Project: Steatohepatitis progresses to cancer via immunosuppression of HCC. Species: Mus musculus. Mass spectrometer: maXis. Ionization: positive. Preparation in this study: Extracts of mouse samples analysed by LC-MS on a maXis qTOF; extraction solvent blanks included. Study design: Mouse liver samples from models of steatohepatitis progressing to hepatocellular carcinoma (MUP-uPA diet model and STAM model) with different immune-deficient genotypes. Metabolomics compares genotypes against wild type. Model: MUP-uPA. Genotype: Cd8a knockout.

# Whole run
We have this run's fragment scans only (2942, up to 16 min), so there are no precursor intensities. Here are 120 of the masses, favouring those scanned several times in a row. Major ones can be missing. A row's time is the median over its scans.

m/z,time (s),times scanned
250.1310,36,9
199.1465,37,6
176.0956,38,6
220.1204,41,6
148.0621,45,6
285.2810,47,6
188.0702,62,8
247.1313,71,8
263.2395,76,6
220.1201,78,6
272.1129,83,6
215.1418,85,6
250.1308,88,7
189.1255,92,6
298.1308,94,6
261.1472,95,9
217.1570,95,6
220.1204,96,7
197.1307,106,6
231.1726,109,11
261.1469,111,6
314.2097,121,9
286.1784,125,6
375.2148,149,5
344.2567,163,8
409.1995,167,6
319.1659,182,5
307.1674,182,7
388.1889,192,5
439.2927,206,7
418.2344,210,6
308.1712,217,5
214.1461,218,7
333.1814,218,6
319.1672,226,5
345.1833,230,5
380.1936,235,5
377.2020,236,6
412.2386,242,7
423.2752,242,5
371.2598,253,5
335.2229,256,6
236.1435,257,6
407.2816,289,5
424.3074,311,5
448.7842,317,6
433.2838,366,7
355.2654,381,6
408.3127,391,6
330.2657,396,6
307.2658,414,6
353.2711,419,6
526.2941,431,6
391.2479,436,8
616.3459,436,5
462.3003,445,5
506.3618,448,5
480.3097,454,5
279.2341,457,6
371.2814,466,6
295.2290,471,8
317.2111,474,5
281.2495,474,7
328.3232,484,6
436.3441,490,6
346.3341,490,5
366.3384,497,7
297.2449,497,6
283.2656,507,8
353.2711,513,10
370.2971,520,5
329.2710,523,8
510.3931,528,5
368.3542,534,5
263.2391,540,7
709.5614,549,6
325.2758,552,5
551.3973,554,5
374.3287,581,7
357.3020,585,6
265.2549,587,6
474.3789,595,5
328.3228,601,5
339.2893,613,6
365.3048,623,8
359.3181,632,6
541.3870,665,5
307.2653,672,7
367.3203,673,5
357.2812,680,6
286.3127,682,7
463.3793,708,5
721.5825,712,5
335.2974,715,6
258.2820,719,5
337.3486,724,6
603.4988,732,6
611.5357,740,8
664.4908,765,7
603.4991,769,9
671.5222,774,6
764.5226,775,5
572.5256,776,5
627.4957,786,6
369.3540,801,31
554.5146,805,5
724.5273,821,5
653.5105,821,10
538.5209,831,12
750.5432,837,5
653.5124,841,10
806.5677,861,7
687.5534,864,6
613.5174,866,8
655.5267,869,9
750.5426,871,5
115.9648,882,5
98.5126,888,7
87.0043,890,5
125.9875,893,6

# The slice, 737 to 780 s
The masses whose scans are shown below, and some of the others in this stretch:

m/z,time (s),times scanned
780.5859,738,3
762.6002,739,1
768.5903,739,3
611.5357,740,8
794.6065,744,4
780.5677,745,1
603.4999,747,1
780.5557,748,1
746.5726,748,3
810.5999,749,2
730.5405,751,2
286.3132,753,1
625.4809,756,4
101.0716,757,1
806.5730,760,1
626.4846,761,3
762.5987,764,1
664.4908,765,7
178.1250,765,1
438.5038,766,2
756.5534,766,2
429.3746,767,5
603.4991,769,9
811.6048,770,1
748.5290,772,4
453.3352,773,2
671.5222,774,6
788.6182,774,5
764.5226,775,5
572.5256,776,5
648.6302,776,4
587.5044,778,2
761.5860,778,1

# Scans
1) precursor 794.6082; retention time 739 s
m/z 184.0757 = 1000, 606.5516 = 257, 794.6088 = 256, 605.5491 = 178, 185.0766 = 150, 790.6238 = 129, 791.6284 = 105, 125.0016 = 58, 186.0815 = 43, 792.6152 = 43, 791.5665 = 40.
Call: [M+H]+ of PC O-38:5, C46H84NO7P (rule-based lipid annotation).
Fragment ions: 125.0016: C2H6O4P+; 606.5516: C38H72NO4+; 794.6088: C46H85NO7P+ (precursor)

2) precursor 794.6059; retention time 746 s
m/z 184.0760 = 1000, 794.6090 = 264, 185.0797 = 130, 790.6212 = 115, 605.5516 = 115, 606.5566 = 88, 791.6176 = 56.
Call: Lipid: PC O-38:5 (C46H84NO7P, [M+H]+). Only the total of carbons and double bonds is known.
Fragment ions: 606.5566: C35H77NO4P+

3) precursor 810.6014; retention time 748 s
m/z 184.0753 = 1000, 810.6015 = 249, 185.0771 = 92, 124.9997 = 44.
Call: PC 38:4, C46H84NO8P, [M+H]+; phosphatidylcholine by its class-specific fragments.
Fragment ions: 124.9997: C2H6O4P+; 810.6015: C46H85NO8P+ (precursor)

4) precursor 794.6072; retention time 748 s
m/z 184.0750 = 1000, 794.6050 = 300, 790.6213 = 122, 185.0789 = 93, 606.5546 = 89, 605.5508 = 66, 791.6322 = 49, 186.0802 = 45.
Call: [M+H]+ of PC O-38:5, C46H84NO7P (rule-based lipid annotation). Only the total of carbons and double bonds is known.

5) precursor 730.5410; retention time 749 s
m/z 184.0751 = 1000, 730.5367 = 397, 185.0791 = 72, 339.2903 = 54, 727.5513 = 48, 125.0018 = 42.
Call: Level 3: PC 32:2 | C40H76NO8P | [M+H]+. Sum composition; the individual chains are not resolved.
Fragment ions: 125.0018: C2H6O4P+; 339.2903: C21H39O3+; 730.5367: C40H77NO8P+ (precursor)

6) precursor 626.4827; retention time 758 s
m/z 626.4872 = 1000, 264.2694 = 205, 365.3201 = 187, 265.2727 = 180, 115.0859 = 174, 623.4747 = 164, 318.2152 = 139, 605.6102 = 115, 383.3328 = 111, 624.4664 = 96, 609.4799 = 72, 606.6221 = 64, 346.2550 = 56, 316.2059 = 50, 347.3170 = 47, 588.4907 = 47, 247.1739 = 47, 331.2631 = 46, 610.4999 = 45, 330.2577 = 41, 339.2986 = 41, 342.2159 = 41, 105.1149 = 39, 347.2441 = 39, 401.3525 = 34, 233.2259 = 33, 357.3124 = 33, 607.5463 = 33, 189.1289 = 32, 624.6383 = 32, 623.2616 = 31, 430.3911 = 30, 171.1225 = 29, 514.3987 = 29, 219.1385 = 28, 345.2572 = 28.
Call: Ion formula probably C40H65O5+. The selected precursor is its M+1 isotope peak.

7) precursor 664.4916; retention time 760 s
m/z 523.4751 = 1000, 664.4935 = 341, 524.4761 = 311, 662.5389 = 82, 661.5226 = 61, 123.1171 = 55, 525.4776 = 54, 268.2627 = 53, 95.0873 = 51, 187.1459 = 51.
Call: Level 3: PE 30:0 | C35H70NO8P | [M+H]+.
Fragment ions: 95.0873: C7H11+; 123.1171: C9H15+; 268.2627: C17H34NO+; 523.4751: C33H63O4+; 664.4935: C35H71NO8P+ (precursor)

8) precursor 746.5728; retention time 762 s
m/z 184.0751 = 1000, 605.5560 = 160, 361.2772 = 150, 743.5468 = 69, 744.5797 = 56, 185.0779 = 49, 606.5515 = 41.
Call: The ion is C41H81NO8P+. Confidence 0.98.
Fragment ions: 361.2772: C23H37O3+; 605.5560: C39H73O4+; 606.5515: C38H72NO4+

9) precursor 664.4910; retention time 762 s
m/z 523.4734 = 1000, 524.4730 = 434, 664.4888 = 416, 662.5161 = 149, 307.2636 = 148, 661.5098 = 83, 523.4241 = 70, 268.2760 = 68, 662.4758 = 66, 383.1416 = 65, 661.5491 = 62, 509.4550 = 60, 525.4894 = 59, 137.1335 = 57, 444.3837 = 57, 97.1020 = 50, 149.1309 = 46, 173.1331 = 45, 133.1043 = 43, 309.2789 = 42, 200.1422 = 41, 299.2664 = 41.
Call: Level 3: PE 30:0 | C35H70NO8P | [M+H]+.
Fragment ions: 97.1020: C7H13+; 137.1335: C10H17+; 173.1331: C13H17+; 307.2636: C20H35O2+; 309.2789: C20H37O2+; 523.4734: C33H63O4+; 524.4730: C32H62NO4+; 525.4894: C33H65O4+; 664.4888: C35H71NO8P+ (precursor)

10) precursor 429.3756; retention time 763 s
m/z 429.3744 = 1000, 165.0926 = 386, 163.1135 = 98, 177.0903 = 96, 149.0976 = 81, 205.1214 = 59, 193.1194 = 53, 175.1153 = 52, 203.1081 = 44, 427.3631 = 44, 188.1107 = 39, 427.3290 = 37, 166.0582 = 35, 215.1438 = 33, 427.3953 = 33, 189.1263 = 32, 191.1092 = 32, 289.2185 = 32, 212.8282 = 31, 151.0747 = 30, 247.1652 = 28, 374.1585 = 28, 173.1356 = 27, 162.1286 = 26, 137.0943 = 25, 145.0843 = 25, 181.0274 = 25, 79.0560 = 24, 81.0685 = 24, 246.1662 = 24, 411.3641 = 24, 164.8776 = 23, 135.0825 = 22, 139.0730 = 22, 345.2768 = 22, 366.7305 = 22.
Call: Ion formula probably C29H49O2+. Confidence 0.88.
Fragment ions: 79.0560: C6H7+; 81.0685: C6H9+; 135.0825: C9H11O+; 149.0976: C10H13O+; 151.0747: C9H11O2+; 163.1135: C11H15O+; 165.0926: C10H13O2+; 177.0903: C11H13O2+; 189.1263: C13H17O+; 191.1092: C12H15O2+; 203.1081: C13H15O2+; 205.1214: C13H17O2+; 215.1438: C15H19O+; 289.2185: C19H29O2+; 345.2768: C23H37O2+ loss of C6H12; 411.3641: C29H47O+ loss of H2O; 429.3744: C29H49O2+ (precursor)

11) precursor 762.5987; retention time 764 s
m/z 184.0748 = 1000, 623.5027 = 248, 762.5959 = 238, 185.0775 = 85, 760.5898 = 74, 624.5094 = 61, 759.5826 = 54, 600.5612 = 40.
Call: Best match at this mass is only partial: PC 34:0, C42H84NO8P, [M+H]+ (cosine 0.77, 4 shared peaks).

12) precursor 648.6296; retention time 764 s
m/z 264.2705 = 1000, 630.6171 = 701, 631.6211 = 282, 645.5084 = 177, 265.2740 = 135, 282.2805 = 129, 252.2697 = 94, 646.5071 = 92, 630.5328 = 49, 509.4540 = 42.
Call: ceramide; Cer 18:1;O2/24:1; C42H81NO3; [M+H]+. Double-bond positions are not determined.
Fragment ions: 252.2697: C17H34N+; 264.2705: C18H34N+; 282.2805: C18H36NO+; 630.6171: C42H80NO2+ loss of H2O

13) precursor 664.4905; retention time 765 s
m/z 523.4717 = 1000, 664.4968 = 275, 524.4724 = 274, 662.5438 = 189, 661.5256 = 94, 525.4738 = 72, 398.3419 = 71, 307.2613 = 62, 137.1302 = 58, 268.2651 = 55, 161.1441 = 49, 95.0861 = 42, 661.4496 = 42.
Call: Fragments are those of a phosphatidylethanolamine. Mass fits PE 30:0, C35H70NO8P, as [M+H]+. Sum composition; the individual chains are not resolved.
Fragment ions: 95.0861: C7H11+; 268.2651: C17H34NO+; 307.2613: C20H35O2+; 523.4717: C33H63O4+; 664.4968: C35H71NO8P+ (precursor)

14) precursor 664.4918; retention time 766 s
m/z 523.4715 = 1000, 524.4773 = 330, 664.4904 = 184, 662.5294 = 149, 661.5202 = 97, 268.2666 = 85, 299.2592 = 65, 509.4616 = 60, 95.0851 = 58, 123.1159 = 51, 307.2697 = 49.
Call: PE 30:0, C35H70NO8P, [M+H]+; phosphatidylethanolamine by its class-specific fragments.
Fragment ions: 95.0851: C7H11+; 123.1159: C9H15+; 268.2666: C17H34NO+; 299.2592: C18H35O3+; 509.4616: C32H61O4+; 523.4715: C33H63O4+; 664.4904: C35H71NO8P+ (precursor)

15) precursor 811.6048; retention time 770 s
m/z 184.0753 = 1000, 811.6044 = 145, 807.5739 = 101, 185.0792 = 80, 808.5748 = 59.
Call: Likely the lipid PC 38:4 (C46H84NO8P, [M+H]+). The selected precursor is its M+1 isotope peak. Confidence 0.71.

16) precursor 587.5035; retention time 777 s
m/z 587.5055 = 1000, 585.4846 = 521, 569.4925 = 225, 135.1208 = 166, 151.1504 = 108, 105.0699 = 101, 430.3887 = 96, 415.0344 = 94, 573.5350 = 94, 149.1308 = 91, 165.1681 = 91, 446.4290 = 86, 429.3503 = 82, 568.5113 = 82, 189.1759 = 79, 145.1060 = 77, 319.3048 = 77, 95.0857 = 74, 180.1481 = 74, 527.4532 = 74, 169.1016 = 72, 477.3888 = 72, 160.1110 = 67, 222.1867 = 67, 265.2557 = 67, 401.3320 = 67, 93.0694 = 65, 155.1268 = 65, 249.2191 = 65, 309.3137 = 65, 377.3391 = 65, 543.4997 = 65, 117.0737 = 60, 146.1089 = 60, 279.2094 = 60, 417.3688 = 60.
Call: Ion formula probably C38H67O4+. A better scan would help confirm this.

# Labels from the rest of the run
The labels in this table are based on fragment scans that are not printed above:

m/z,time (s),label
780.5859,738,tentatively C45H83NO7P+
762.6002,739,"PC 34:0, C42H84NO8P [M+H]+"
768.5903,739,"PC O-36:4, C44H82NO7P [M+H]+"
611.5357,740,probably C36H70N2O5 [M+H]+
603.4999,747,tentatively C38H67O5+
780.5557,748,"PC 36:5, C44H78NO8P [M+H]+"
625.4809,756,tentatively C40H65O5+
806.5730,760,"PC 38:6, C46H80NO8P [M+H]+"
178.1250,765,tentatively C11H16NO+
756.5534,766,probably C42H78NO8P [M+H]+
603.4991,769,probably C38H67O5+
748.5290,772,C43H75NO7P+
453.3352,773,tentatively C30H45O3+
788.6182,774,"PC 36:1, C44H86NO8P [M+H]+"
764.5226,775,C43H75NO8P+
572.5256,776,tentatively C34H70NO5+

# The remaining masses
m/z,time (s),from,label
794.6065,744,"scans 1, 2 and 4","PC O-38:5, C46H84NO7P [M+H]+"
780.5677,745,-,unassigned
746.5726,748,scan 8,C41H81NO8P+
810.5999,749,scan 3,"PC 38:4, C46H84NO8P [M+H]+"
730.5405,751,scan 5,"PC 32:2, C40H76NO8P [M+H]+"
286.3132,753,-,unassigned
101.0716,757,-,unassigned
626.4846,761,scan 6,perhaps an isotope peak of C40H65O5+
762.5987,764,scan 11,unassigned
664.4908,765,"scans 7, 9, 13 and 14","PE 30:0, C35H70NO8P [M+H]+"
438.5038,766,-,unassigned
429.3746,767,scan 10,tentatively C29H49O2+
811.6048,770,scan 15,perhaps an isotope peak of C46H85NO8P+
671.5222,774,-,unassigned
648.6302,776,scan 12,"Cer 18:1;O2/24:1, C42H81NO3 [M+H]+"
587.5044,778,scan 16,tentatively C38H67O4+
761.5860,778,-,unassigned